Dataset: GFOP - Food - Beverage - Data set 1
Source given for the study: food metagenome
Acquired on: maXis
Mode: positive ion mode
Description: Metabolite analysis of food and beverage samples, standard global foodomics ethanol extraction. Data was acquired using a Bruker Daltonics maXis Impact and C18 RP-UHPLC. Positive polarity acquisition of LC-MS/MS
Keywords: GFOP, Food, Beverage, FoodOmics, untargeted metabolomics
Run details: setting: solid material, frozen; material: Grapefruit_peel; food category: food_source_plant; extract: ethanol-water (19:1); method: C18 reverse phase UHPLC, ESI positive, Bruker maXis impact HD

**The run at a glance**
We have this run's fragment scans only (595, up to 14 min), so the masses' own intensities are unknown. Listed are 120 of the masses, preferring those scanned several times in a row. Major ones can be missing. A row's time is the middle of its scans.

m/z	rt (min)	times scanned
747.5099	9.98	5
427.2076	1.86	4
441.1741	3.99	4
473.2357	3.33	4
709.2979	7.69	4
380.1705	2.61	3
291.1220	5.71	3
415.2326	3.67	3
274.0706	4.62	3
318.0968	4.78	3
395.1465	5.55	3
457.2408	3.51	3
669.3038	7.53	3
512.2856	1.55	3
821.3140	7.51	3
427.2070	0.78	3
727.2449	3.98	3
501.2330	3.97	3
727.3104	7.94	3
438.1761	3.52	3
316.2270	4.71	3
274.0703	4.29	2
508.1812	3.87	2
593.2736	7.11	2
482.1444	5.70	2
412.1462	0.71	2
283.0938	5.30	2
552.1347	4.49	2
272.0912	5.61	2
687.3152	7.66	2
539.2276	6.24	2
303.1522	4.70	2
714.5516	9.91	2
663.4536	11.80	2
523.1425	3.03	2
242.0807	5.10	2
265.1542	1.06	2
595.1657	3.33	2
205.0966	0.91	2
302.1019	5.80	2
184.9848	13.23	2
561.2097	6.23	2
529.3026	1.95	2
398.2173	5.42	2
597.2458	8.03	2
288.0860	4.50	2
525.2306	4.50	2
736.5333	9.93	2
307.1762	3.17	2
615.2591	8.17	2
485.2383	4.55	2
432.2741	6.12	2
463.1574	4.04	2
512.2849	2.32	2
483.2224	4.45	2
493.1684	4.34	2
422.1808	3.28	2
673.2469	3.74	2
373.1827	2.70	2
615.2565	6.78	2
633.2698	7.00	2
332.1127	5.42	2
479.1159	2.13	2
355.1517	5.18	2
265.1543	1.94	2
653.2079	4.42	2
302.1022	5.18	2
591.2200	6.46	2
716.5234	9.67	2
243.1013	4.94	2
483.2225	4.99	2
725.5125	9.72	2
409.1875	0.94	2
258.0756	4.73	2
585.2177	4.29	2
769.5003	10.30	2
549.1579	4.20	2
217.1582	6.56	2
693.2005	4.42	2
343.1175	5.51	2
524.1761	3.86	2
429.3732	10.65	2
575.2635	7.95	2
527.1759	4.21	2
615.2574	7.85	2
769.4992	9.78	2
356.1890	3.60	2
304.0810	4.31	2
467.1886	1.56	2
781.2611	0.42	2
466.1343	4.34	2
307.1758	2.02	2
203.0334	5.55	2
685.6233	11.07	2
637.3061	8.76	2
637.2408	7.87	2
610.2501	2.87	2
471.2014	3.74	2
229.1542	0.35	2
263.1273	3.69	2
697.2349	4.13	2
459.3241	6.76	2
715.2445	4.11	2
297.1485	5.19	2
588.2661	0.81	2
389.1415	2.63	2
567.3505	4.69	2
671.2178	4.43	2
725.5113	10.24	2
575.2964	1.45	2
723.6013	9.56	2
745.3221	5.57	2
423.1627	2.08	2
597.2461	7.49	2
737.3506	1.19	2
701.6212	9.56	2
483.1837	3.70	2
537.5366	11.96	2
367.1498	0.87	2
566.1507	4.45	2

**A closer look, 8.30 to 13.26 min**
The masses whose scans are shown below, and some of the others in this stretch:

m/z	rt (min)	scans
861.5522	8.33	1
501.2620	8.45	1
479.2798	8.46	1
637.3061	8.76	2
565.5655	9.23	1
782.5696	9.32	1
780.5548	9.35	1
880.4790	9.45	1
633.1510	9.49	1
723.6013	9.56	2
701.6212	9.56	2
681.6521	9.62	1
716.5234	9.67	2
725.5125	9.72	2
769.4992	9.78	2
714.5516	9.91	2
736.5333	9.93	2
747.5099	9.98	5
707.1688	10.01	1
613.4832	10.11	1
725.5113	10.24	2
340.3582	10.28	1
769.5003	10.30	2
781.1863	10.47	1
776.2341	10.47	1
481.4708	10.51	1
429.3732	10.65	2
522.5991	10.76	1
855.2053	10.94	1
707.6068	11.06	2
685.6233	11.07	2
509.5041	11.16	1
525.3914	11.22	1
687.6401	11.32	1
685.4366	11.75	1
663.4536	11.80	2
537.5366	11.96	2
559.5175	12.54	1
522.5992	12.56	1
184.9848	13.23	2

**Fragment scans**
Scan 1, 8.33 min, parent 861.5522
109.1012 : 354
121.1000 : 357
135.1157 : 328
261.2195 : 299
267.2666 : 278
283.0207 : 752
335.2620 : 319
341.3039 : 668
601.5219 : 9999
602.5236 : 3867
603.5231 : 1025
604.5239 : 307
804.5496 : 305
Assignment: Ion formula C45H82O13P+; adduct and structure open.

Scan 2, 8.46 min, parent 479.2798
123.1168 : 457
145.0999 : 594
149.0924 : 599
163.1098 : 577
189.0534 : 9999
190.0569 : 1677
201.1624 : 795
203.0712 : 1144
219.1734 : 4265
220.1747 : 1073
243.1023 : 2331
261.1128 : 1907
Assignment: Best ion formula, uncertain: C30H39O5+. Estimated probability 0.59.
Assigned peaks: m/z 123.1168 C9H15+; m/z 145.0999 C11H13+; m/z 189.0534 C11H9O3+; m/z 201.1624 C15H21+; m/z 219.1734 C15H23O+; m/z 243.1023 C15H15O3+; m/z 261.1128 C15H17O4+

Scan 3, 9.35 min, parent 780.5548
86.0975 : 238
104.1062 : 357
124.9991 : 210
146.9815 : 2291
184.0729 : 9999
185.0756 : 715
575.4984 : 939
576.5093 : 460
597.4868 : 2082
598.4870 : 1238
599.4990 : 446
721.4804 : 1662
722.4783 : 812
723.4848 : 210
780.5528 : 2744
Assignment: Best ion formula, uncertain: C42H80NNaO8P+. Estimated probability 0.62. Class: Glycerophospholipids.
Assigned peaks: m/z 146.9815 C2H5NaO4P+; m/z 721.4804 C39H71NaO8P+; m/z 780.5528 C42H80NNaO8P+ precursor

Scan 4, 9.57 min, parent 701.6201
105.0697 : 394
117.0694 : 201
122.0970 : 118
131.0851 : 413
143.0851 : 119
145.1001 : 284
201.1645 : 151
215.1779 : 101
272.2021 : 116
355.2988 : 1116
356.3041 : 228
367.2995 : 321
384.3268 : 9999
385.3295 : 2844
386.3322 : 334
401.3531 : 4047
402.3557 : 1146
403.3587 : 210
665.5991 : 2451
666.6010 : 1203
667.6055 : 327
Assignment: Best ion formula, uncertain: C44H81N2O4+. Estimated probability 0.67. Class: Fatty Acyls.
Structure candidates for C44H80N2O4 [M+H]+, most likely first: CCCCCCC(O)CCCCCCCCCCC(=O)NCc1cccc(CNC(=O)CCCCCCCCCCC(O)CCCCCC)c1, p=0.28; CCCCCCC(O)CCCCCCCCCCC(=O)NCc1ccc(CNC(=O)CCCCCCCCCCC(O)CCCCCC)cc1, p=0.17; CCCCCCCC(O)CCCCCCCCCC(=O)NCc1cccc(CNC(=O)CCCCCCCCCC(O)CCCCCCC)c1, p=0.03; not listed, p=0.52
Assigned peaks: m/z 131.0851 C10H11+; m/z 355.2988 C25H39O+; m/z 384.3268 C26H42NO+; m/z 401.3531 C26H45N2O+; m/z 665.5991 C44H77N2O2+

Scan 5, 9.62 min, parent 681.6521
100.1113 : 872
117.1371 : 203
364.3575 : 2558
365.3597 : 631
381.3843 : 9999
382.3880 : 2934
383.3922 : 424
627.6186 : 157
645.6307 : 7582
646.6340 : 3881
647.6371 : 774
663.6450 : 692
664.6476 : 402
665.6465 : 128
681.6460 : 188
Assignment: [M+H]+ of C42H84N2O4; a weak lead is CCCCCCC(O)CCCCCCCCCCC(=O)NCCCCCCNC(=O)CCCCCCCCCCC(O)CCCCCC or something close to it. Estimated probability 0.51.
Assigned peaks: m/z 100.1113 C6H14N+; m/z 364.3575 C24H46NO+; m/z 381.3843 C24H49N2O+; m/z 645.6307 C42H81N2O2+; m/z 681.6460 C42H85N2O4+ precursor

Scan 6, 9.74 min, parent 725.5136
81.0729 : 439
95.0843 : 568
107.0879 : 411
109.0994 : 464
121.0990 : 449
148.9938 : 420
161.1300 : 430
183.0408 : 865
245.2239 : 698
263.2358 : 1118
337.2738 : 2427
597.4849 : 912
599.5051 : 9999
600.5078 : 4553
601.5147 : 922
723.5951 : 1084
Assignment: C41H74O8P+; most likely C41H73O8P as [M+H]+. No structure assigned. Estimated probability 0.97.
Assigned peaks: m/z 95.0843 C7H11+; m/z 183.0408 C5H12O5P+; m/z 263.2358 C18H31O+; m/z 337.2738 C21H37O3+; m/z 599.5051 C39H67O4+; m/z 601.5147 C39H69O4+

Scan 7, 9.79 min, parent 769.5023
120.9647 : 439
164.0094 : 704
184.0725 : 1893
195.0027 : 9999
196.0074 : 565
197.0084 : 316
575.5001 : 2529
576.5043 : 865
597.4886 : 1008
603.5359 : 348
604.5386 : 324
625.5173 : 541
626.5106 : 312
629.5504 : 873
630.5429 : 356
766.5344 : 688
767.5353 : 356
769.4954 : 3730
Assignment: C40H75NaO10P+; most likely C40H75O10P as [M+Na]+. No structure assigned. Estimated probability 0.85. Class: Glycerophospholipids.
Assigned peaks: m/z 195.0027 C3H9NaO6P+; m/z 597.4886 C39H65O4+; m/z 769.4954 C40H75NaO10P+ precursor

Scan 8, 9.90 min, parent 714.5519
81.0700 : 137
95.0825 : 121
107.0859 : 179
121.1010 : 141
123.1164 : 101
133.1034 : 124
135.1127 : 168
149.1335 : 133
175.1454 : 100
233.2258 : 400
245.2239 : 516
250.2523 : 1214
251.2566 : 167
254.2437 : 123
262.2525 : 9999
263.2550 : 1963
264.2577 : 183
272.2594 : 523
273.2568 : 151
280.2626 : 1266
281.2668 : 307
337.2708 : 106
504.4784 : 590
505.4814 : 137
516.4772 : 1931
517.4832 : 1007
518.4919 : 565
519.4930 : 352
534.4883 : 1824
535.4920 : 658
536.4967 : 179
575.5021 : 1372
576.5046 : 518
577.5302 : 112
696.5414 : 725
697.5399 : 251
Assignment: Tentatively the lipid HexCer 34:2;O3 (C40H75NO9, [M+H]+). Estimated probability 0.53.
Assigned peaks: m/z 233.2258 C17H29+; m/z 250.2523 C17H32N+; m/z 262.2525 C18H32N+; m/z 272.2594 C16H34NO2+; m/z 280.2626 C18H34NO+; m/z 504.4784 C33H62NO2+; m/z 516.4772 C34H62NO2+; m/z 517.4832 C31H65O5+; m/z 518.4919 C34H64NO2+; m/z 534.4883 C34H64NO3+; m/z 575.5021 C37H67O4+; m/z 696.5414 C40H74NO8+

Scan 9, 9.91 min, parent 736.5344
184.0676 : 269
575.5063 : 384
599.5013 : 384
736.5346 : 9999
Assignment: Comes out with scan 8, and together they fit one molecule, C40H75NO9, as [M+H]+ there and [M+Na]+ here. That would make the ion C40H75NNaO9+.

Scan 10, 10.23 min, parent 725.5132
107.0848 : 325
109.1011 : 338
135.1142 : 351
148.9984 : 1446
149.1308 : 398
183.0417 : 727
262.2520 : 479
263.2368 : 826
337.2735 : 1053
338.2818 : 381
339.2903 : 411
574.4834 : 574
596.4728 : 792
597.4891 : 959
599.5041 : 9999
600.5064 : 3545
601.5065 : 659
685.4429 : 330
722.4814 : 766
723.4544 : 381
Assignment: [M+H]+ of C41H73O8P; a weak lead is CCCCCC=CCC=CCCCCCCCC(=O)OCC(COP(=O)(O)OCC)OC(=O)CCCCCCCC=CCC=CCCCCC or something close to it. Estimated probability 0.59. Class: Glycerophospholipids.
Assigned peaks: m/z 148.9984 C4H6O4P+; m/z 183.0417 C5H12O5P+; m/z 263.2368 C18H31O+; m/z 337.2735 C21H37O3+; m/z 339.2903 C21H39O3+; m/z 597.4891 C39H65O4+; m/z 599.5041 C39H67O4+

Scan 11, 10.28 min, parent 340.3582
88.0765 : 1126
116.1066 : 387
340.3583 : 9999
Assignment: C22H46NO+; most likely C22H45NO as [M+H]+. No structure assigned. A better scan would help confirm this. Estimated probability 0.73.
Structure candidates for C22H45NO [M+H]+, most likely first: N-octyltetradecanamide, CCCCCCCCCCCCCC(=O)NCCCCCCCC, p=0.32; Docosanamide, CCCCCCCCCCCCCCCCCCCCCC(N)=O, p=0.22; not listed, p=0.46
Assigned peaks: m/z 88.0765 C4H10NO+; m/z 116.1066 C6H14NO+; m/z 340.3583 C22H46NO+ precursor

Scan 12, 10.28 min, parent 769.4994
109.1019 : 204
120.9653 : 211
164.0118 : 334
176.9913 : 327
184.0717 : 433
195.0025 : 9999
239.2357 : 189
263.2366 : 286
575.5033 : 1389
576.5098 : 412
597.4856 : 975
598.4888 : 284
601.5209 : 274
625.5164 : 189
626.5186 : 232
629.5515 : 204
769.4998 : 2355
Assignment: C40H75NaO10P+; most likely C40H75O10P as [M+Na]+. No structure assigned. Estimated probability 0.85. Class: Glycerophospholipids.
Assigned peaks: m/z 195.0025 C3H9NaO6P+; m/z 575.5033 C37H67O4+; m/z 769.4998 C40H75NaO10P+ precursor

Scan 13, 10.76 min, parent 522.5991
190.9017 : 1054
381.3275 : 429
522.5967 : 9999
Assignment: Best ion formula, uncertain: C36H76N+. A better scan would help confirm this.

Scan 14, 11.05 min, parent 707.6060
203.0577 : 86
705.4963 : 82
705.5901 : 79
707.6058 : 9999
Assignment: Best ion formula, uncertain: C44H84ClN2S+. A better scan would help confirm this.

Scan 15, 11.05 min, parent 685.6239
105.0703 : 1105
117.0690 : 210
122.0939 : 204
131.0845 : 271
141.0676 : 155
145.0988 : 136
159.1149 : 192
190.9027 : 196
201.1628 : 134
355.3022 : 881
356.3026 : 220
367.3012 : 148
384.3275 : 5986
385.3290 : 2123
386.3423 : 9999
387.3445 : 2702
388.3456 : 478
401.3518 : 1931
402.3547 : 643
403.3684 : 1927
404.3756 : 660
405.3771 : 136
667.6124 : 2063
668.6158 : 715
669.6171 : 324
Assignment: Best ion formula, uncertain: C44H81N2O3+. Estimated probability 0.59.
Structure candidates for C44H80N2O3 [M+H]+, most likely first: CCCCCCCCCCCCCCCCCC(=O)NCc1cccc(CNC(=O)CCCCCCCCCCC(O)CCCCCC)c1, p=0.26; not listed, p=0.74
Assigned peaks: m/z 105.0703 C8H9+; m/z 384.3275 C26H42NO+; m/z 386.3423 C26H44NO+; m/z 401.3518 C26H45N2O+; m/z 403.3684 C26H47N2O+; m/z 667.6124 C44H79N2O2+

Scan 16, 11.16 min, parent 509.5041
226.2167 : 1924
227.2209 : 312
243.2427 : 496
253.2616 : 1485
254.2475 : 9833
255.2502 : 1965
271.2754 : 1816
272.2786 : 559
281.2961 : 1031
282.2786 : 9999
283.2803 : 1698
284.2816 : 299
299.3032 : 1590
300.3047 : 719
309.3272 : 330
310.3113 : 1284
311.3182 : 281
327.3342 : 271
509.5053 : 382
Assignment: [M+H]+ of C32H64N2O2; a weak lead is N-[2-(tetradecanoylamino)ethyl]hexadecanamide, CCCCCCCCCCCCCCCC(=O)NCCNC(=O)CCCCCCCCCCCCC or something close to it. Estimated probability 0.50. Class: Fatty Acyls.
Assigned peaks: m/z 226.2167 C14H28NO+; m/z 243.2427 C14H31N2O+; m/z 253.2616 C16H33N2+; m/z 254.2475 C16H32NO+; m/z 281.2961 C18H37N2+; m/z 282.2786 C18H36NO+; m/z 299.3032 C18H39N2O+; m/z 310.3113 C20H40NO+; m/z 509.5053 C32H65N2O2+ precursor

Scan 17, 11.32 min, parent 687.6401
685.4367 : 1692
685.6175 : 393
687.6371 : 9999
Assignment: Ion formula C42H84N2NaO3+; adduct and structure open. Another ion of the same compound would help confirm this.

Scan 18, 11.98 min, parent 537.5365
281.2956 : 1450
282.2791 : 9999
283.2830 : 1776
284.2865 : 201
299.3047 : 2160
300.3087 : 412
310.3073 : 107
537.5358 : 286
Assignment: [M+H]+ of C34H68N2O2; a weak lead is N-[2-(hexadecanoylamino)ethyl]hexadecanamide, CCCCCCCCCCCCCCCC(=O)NCCNC(=O)CCCCCCCCCCCCCCC or something close to it. Estimated probability 0.68. Class: Fatty Acyls.
Assigned peaks: m/z 281.2956 C18H37N2+; m/z 282.2791 C18H36NO+; m/z 299.3047 C18H39N2O+; m/z 537.5358 C34H69N2O2+ precursor

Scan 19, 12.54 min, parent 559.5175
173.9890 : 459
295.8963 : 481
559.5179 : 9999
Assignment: Likely inorganic or metal-containing ion. A better scan would help confirm this. Estimated probability 0.78.

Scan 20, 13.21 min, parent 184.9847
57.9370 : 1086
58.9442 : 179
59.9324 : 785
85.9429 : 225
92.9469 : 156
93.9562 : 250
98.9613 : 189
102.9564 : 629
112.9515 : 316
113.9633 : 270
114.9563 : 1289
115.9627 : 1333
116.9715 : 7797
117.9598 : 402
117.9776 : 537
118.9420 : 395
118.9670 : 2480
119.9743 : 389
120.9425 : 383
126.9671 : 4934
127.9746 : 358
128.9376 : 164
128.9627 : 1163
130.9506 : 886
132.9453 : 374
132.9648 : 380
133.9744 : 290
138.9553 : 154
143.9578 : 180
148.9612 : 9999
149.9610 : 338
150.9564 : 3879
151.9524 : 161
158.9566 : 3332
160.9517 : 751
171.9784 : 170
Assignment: Likely inorganic or metal-containing ion. Estimated probability 0.80.

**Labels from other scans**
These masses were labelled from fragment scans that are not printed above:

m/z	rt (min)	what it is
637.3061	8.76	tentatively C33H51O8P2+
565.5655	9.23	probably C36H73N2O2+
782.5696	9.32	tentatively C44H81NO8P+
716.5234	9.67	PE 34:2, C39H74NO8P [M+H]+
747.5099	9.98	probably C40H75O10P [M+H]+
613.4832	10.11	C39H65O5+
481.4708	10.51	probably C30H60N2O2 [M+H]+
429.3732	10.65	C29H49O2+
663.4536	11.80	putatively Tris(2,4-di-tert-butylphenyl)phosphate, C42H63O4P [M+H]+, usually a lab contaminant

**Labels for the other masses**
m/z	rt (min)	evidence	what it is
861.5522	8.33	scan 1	probably C45H82O13P+
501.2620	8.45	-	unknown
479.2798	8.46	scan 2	tentatively C30H39O5+
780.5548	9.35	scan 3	tentatively C42H80NNaO8P+
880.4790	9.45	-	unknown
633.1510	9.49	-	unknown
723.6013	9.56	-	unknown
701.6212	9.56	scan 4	tentatively C44H81N2O4+
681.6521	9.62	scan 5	tentatively CCCCCCC(O)CCCCCCCCCCC(=O)NCCCCCCNC(=O)CCCCCCCCCCC(O)CCCCCC or an isomer, C42H84N2O4 [M+H]+, usually a lab contaminant
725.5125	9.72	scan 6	probably C41H73O8P [M+H]+
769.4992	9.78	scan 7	probably C40H75O10P [M+Na]+
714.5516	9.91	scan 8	tentatively HexCer 34:2;O3, C40H75NO9 [M+H]+
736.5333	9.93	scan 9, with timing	probably [M+Na]+ of the molecule that gives 714.5516 (tentatively HexCer 34:2;O3)
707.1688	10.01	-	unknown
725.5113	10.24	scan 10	tentatively CCCCCC=CCC=CCCCCCCCC(=O)OCC(COP(=O)(O)OCC)OC(=O)CCCCCCCC=CCC=CCCCCC or an isomer, C41H73O8P [M+H]+
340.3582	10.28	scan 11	probably C22H45NO [M+H]+
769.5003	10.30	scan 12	probably C40H75O10P [M+Na]+
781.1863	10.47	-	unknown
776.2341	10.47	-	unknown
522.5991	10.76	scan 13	tentatively C36H76N+
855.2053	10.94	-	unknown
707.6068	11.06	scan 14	tentatively C44H84ClN2S+
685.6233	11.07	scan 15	tentatively C44H81N2O3+
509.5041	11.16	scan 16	tentatively N-[2-(tetradecanoylamino)ethyl]hexadecanamide or an isomer, C32H64N2O2 [M+H]+, usually a lab contaminant
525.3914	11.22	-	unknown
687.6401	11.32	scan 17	probably C42H84N2NaO3+
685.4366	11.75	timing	probably [M+Na]+ of the molecule that gives 663.4536 (putatively Tris(2,4-di-tert-butylphenyl)phosphate), usually a lab contaminant
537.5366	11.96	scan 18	tentatively N-[2-(hexadecanoylamino)ethyl]hexadecanamide or an isomer, C34H68N2O2 [M+H]+, usually a lab contaminant
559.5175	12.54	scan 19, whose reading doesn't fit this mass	unknown
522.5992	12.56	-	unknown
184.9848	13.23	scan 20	probably an inorganic or metal-containing ion

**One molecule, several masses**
- At 9.91 min, 2 masses probably come from one molecule, tentatively HexCer 34:2;O3 (C40H75NO9): 714.5516 [M+H]+ and 736.5333 [M+Na]+.
- At 11.80 min, 2 masses probably come from one molecule, putatively Tris(2,4-di-tert-butylphenyl)phosphate (C42H63O4P), usually a lab contaminant: 663.4536 [M+H]+ and 685.4366 [M+Na]+.